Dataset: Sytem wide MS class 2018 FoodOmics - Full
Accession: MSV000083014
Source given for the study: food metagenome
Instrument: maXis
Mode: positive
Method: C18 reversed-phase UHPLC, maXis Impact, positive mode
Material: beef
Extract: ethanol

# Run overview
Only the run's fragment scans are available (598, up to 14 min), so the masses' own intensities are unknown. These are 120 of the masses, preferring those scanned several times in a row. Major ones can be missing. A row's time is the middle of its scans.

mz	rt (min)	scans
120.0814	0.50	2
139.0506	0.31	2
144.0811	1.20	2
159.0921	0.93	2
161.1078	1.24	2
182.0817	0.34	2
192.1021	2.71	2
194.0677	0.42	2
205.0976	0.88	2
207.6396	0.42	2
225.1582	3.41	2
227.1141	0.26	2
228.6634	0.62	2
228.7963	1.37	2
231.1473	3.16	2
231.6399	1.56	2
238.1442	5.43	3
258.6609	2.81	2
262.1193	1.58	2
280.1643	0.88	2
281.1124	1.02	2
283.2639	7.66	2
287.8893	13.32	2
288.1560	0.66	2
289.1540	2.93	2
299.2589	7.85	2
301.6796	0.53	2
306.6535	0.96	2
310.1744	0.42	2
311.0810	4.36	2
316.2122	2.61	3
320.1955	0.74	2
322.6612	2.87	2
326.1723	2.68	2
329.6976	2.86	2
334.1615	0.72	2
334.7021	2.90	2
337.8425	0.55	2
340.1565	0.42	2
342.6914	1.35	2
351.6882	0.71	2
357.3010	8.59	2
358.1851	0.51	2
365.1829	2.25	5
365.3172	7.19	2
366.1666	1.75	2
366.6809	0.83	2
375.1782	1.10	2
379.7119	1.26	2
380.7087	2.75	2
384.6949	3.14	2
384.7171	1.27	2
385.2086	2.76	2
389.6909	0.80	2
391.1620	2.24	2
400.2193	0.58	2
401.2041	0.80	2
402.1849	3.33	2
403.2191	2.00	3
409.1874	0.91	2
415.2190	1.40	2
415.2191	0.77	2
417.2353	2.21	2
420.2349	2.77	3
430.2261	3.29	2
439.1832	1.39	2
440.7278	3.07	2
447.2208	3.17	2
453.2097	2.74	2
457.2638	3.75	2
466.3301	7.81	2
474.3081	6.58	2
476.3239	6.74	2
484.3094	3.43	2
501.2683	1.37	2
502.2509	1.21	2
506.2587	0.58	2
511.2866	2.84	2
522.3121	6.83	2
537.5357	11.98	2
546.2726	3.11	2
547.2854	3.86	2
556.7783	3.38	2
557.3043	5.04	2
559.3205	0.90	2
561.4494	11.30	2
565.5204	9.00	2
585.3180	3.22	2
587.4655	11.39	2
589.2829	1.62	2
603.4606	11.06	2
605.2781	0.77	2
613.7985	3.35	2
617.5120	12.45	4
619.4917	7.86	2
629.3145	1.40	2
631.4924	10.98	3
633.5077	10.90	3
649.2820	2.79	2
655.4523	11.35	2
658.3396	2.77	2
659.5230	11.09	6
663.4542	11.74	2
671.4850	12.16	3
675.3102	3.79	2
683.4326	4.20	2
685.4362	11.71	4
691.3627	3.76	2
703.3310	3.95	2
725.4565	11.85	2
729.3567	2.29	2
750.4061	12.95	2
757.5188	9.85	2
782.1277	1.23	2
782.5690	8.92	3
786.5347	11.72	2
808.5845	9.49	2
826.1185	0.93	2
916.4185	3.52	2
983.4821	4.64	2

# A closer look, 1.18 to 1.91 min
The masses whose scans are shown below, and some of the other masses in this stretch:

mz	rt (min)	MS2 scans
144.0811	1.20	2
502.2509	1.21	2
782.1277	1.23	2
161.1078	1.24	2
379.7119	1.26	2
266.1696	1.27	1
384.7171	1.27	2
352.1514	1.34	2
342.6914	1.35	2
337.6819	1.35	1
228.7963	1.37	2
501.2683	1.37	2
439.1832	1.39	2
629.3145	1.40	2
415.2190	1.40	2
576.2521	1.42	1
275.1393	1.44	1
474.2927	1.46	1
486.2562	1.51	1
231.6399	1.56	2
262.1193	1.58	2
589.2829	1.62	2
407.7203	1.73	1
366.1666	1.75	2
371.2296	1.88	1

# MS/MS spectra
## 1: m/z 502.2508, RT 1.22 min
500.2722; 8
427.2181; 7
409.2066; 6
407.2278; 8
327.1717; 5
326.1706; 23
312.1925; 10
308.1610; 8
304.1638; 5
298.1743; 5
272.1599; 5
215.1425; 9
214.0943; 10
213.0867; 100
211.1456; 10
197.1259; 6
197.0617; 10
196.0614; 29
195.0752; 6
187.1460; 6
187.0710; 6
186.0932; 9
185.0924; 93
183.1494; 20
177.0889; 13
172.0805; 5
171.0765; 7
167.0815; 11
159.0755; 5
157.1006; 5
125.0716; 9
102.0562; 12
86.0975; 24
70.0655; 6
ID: Ion C21H36N5O9+, likely [M+H]+ of C21H35N5O9; structure open. Likely class: Polypeptides.
Fragment ions:
70.0655 = C4H8N+
86.0975 = C5H12N+
102.0562 = C4H8NO2+
125.0716 = C6H9N2O+
171.0765 = C7H11N2O3+
177.0889 = C6H13N2O4+
183.1494 = C10H19N2O+
185.0924 = C8H13N2O3+
187.1460 = C9H19N2O2+
196.0614 = C9H10NO4+
197.0617 = C13H9O2+
197.1259 = C5H17N4O4+
211.1456 = C11H19N2O2+
213.0867 = C7H11N5O3+•
214.0943 = C7H12N5O3+
298.1743 = C9H24N5O6+
304.1638 = C11H22N5O5+ (C10H14O4 lost)
308.1610 = C15H22N3O4+ (C6H14N2O5 lost)
312.1925 = C15H26N3O4+ (C6H10N2O5 lost)

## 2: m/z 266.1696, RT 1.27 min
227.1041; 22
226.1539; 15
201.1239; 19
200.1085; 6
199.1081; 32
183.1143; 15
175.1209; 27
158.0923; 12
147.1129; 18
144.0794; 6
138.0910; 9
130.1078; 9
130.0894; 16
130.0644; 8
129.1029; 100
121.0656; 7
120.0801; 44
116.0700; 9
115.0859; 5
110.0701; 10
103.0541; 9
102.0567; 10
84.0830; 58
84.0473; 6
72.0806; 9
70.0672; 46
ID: Low-mass fragments fit 72.0806 C4H10N+. No formula scored well. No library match.

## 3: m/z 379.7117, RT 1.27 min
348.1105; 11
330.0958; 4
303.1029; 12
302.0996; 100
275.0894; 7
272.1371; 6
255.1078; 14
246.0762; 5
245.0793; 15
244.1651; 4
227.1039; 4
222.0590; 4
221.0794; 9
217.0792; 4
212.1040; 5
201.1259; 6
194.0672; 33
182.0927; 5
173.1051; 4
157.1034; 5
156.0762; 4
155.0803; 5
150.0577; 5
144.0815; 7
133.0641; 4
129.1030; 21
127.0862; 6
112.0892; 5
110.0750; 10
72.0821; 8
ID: Low-mass fragments fit 144.0815 C10H10N+. No formula scored well. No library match.

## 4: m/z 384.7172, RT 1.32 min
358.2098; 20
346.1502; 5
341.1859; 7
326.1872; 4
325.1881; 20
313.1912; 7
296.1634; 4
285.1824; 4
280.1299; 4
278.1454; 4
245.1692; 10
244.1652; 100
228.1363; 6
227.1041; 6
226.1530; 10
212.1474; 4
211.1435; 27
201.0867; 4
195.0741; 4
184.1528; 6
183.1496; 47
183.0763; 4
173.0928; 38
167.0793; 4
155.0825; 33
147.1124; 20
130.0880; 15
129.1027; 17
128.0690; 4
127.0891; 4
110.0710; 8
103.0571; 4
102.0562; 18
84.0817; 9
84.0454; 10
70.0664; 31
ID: Low-mass fragments fit 173.0928 C7H13N2O3+, 155.0825 C7H11N2O2+, 102.0562 C4H8NO2+, 84.0817 C5H10N+, 84.0454 C4H6NO+. No formula scored well. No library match.

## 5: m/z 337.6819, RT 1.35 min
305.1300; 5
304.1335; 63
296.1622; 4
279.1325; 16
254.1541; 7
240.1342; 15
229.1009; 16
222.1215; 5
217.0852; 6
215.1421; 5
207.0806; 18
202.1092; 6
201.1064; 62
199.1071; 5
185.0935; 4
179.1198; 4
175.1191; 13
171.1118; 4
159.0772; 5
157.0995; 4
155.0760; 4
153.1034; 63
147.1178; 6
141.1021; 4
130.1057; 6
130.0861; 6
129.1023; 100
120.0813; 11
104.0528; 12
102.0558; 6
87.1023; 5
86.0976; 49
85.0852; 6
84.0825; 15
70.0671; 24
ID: Low-mass fragments fit 120.0813 C8H10N+, 102.0558 C4H8NO2+, 86.0976 C5H12N+. Often a marker: 86.0976 (leucine or isoleucine immonium); isomers are possible. No formula scored well. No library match.

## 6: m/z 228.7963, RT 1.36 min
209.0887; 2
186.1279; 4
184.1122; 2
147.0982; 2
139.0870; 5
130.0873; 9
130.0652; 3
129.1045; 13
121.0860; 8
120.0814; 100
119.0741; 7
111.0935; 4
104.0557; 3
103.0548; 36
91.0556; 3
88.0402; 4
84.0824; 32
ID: No formula scored well. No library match.

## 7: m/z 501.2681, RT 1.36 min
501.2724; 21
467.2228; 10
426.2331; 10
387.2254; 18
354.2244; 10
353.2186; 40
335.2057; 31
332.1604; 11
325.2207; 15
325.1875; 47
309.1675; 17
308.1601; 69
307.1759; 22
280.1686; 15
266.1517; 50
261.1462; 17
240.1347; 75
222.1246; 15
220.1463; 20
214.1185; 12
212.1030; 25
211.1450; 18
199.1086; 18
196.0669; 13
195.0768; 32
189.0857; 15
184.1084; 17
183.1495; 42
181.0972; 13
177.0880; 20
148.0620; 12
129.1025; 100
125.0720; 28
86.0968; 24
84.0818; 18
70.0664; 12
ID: Best ion formula, uncertain: C21H37N6O8+. This spectrum alone may not be enough to confirm it.
Fragment ions:
70.0664 = C4H8N+
84.0818 = C5H10N+
86.0968 = C5H12N+
125.0720 = C6H9N2O+
177.0880 = C6H13N2O4+
183.1495 = C10H19N2O+
184.1084 = C8H14N3O2+
195.0768 = C9H11N2O3+
199.1086 = C9H15N2O3+
211.1450 = C11H19N2O2+
212.1030 = C7H12N6O2+•
214.1185 = C7H14N6O2+•
220.1463 = C12H18N3O+
222.1246 = C11H16N3O2+
261.1462 = C11H21N2O5+
266.1517 = C13H20N3O3+
280.1686 = C16H24O4+•
307.1759 = C14H27O7+ (C7H10N6O lost)
325.2207 = C11H29N6O5+ (C10H8O3 lost)
332.1604 = C14H24N2O7+•
335.2057 = C12H27N6O5+ (C9H10O3 lost)
353.2186 = C16H33O8+ (C5H4N6 lost)
387.2254 = C17H31N4O6+ (C4H6N2O2 lost)
501.2724 = C21H37N6O8+ precursor

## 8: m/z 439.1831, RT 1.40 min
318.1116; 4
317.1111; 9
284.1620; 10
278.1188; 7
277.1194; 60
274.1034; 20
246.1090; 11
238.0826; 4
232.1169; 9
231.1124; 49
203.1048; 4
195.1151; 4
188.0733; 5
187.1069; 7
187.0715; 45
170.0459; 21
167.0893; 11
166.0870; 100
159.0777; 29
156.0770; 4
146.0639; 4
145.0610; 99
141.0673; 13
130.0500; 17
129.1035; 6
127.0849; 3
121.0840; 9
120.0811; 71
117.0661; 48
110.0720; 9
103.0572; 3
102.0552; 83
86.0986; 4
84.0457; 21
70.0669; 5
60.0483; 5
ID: Ion C19H27N4O8+, likely [M+H]+ of C19H26N4O8; structure open. Likely class: Polypeptides.
Fragment ions:
84.0457 = C4H6NO+
102.0552 = C4H8NO2+
110.0720 = C5H8N3+
117.0661 = C4H9N2O2+
120.0811 = C8H10N+
130.0500 = C5H8NO3+
141.0673 = C6H9N2O2+
145.0610 = C5H9N2O3+
156.0770 = C6H10N3O2+
159.0777 = C6H11N2O3+
166.0870 = C9H12NO2+
170.0459 = C7H8NO4+
187.0715 = C7H11N2O4+
246.1090 = C9H16N3O5+ (C10H11NO3 lost)
277.1194 = C14H17N2O4+ (C5H10N2O4 lost)
278.1188 = C18H16NO2+
284.1620 = C13H22N3O4+ (C6H5NO4 lost)
317.1111 = C11H17N4O7+ (C8H10O lost)
Chance of each structure for C19H26N4O8 [M+H]+:
NC(CO)C(=O)NCC(=O)NC(CCC(=O)O)C(=O)NC(Cc1ccccc1)C(=O)O (in silico): 23%
not listed: 77%

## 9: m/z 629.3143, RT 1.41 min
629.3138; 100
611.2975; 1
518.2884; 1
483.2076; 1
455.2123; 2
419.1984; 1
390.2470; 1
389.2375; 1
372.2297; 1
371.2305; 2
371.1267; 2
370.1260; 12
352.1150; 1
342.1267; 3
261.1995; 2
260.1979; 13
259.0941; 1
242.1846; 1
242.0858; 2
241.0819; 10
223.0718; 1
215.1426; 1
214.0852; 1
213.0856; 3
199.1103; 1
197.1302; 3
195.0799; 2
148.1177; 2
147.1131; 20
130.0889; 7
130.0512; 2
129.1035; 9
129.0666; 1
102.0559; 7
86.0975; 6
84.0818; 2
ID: Low-mass fragments fit 147.1131 C6H15N2O2+, 130.0512 C5H8NO3+, 102.0559 C4H8NO2+, 86.0975 C5H12N+, 84.0818 C5H10N+. Often a marker: 86.0975 (leucine or isoleucine immonium); isomers are possible. No formula scored well. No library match.

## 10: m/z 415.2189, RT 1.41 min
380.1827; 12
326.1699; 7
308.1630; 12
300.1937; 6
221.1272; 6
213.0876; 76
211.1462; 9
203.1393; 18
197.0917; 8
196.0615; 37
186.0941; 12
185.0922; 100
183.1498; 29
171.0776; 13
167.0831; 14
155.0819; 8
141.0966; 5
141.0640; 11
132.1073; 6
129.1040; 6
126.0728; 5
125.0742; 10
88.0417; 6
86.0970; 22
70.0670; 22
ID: Ion C18H31N4O7+, likely [M+H]+ of C18H30N4O7; structure open. Likely class: Polypeptides.
Fragment ions:
86.0970 = C5H12N+
155.0819 = C7H11N2O2+
167.0831 = C8H11N2O2+
171.0776 = C7H11N2O3+
183.1498 = C10H19N2O+
185.0922 = C8H13N2O3+
196.0615 = C9H10NO4+
203.1393 = C9H19N2O3+
211.1462 = C11H19N2O2+
213.0876 = C9H13N2O4+
300.1937 = C14H26N3O4+ (C4H5NO3 lost)
308.1630 = C15H22N3O4+ (C3H9NO3 lost)
380.1827 = C18H26N3O6+ (H2O + NH3 lost)
Chance of each structure for C18H30N4O7 [M+H]+:
CC(C)CC(NC(=O)C1CCCN1C(=O)C(N)CC(=O)O)C(=O)NC(C)C(=O)O (in silico): 15%
CCC(C)C(NC(=O)C1CCCN1C(=O)C(N)CC(=O)O)C(=O)NC(C)C(=O)O (in silico): 5%
not listed: 80%

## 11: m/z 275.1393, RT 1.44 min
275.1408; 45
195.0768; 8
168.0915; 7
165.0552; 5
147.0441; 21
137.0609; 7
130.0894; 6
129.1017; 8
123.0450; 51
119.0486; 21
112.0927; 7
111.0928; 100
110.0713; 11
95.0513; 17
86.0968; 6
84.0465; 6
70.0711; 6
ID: Best ion formula, uncertain: C15H19N2O3+.
Fragment ions:
86.0968 = C5H12N+ (C10H7NO3 lost)
111.0928 = C6H11N2+ (C9H8O3 lost)
123.0450 = C7H7O2+ (C8H12N2O lost)
137.0609 = C8H9O2+ (C7H10N2O lost)
147.0441 = C9H7O2+ (C6H12N2O lost)
165.0552 = C9H9O3+ (C6H10N2 lost)
195.0768 = C9H11N2O3+ (C6H8 lost)
275.1408 = C15H19N2O3+ precursor

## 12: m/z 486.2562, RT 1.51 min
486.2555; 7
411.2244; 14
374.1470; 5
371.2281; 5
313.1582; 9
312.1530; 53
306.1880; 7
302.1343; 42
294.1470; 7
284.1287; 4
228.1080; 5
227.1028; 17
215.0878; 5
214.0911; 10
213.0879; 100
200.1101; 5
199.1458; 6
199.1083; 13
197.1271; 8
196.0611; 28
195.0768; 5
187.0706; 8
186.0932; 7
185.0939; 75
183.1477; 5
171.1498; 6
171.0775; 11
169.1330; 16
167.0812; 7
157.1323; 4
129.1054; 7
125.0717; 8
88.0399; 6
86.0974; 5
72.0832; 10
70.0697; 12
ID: Ion C21H36N5O8+, likely [M+H]+ of C21H35N5O8; structure open. Likely class: Polypeptides.
Fragment ions:
86.0974 = C5H12N+
88.0399 = C3H6NO2+
125.0717 = C6H9N2O+
171.0775 = C7H11N2O3+
171.1498 = C9H19N2O+
185.0939 = C8H13N2O3+
186.0932 = C12H12NO+
195.0768 = C9H11N2O3+
196.0611 = C9H10NO4+
199.1083 = C9H15N2O3+
199.1458 = C10H19N2O2+
213.0879 = C9H13N2O4+
215.0878 = C5H15N2O7+
227.1028 = C8H13N5O3+•
294.1470 = C14H20N3O4+ (C7H16N2O4 lost)
312.1530 = C9H22N5O7+ (C12H14O lost)
486.2555 = C21H36N5O8+ precursor
Chance of each structure for C21H35N5O8 [M+H]+:
CC(C)C(NC(=O)C(NC(=O)C1CCCN1C(=O)C(N)CC(=O)O)C(C)C)C(=O)NCC(=O)O (in silico): 18%
not listed: 82%

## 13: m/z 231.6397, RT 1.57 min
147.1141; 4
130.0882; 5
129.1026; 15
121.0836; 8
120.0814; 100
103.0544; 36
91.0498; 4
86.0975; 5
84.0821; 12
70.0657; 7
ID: No formula scored well. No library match.

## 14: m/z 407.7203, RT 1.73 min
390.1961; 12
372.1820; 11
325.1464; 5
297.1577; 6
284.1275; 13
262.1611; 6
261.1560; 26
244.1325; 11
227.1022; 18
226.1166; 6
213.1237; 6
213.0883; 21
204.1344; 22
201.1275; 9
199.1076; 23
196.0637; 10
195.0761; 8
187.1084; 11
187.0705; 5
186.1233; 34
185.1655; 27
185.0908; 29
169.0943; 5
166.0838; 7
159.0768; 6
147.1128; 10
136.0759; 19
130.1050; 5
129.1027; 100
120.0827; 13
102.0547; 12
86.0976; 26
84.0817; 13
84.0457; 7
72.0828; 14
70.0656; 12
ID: Low-mass fragments fit 159.0768 C6H11N2O3+, 84.0817 C5H10N+, 70.0656 C4H8N+. No formula scored well. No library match.

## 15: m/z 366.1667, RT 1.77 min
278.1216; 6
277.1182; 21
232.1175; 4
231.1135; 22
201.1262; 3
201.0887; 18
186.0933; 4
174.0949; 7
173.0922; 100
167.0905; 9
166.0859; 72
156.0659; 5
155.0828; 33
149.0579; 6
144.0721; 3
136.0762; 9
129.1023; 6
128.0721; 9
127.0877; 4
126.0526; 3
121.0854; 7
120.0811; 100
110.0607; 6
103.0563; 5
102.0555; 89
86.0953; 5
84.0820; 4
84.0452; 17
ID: [M+H]+ of C17H23N3O6; a weak lead is Glu-Ala-Phe, CC(NC(=O)C(N)CCC(=O)O)C(=O)NC(Cc1ccccc1)C(=O)O or something close to it.
Fragment ions:
84.0452 = C4H6NO+
102.0555 = C4H8NO2+
110.0607 = C6H8NO+
120.0811 = C8H10N+
127.0877 = C6H11N2O+
128.0721 = C6H10NO2+
136.0762 = C8H10NO+
155.0828 = C7H11N2O2+
156.0659 = C7H10NO3+
173.0922 = C7H13N2O3+ (C10H11NO3 lost)
201.0887 = C8H13N2O4+ (C9H11NO2 lost)
231.1135 = C13H15N2O2+ (C4H9NO4 lost)
Chance of each structure for C17H23N3O6 [M+H]+:
Glu-Ala-Phe, CC(NC(=O)C(N)CCC(=O)O)C(=O)NC(Cc1ccccc1)C(=O)O: 19%
Ala-Glu-Phe, CC(N)C(=O)NC(CCC(=O)O)C(=O)NC(Cc1ccccc1)C(=O)O: 9%
not listed: 72%

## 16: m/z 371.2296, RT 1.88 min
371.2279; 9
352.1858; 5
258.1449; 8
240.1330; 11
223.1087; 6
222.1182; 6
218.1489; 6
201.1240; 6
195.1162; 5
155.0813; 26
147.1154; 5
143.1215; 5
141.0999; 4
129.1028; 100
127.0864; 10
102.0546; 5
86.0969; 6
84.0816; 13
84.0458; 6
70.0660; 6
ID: Low-mass fragments fit 86.0969 C5H12N+, 84.0816 C5H10N+, 70.0660 C4H8N+. No formula scored well. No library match.

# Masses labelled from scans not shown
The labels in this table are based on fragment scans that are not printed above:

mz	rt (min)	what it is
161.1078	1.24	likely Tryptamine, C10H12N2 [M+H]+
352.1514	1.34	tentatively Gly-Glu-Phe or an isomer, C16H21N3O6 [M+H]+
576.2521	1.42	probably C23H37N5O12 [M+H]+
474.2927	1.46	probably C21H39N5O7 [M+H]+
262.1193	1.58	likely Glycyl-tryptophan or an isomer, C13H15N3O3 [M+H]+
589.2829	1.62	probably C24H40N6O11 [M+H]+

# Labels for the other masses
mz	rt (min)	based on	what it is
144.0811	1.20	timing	probably [M+H-NH3]+ of the molecule that gives 161.1078 (likely Tryptamine)
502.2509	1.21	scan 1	probably C21H35N5O9 [M+H]+
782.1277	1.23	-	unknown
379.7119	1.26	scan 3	unknown
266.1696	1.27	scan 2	unknown
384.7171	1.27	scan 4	unknown
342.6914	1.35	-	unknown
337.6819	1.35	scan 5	unknown
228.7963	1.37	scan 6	unknown
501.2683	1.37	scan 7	tentatively C21H37N6O8+
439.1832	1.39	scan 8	probably C19H26N4O8 [M+H]+
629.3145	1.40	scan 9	unknown
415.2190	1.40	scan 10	probably C18H30N4O7 [M+H]+
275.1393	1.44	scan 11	tentatively C15H19N2O3+
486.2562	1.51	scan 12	probably C21H35N5O8 [M+H]+
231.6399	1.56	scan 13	unknown
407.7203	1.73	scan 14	unknown
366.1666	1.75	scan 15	tentatively Glu-Ala-Phe or an isomer, C17H23N3O6 [M+H]+
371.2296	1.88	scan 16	unknown

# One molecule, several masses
- At 1.24 min, 2 masses probably come from one molecule, likely Tryptamine (C10H12N2): 161.1078 [M+H]+ and 144.0811 [M+H-NH3]+.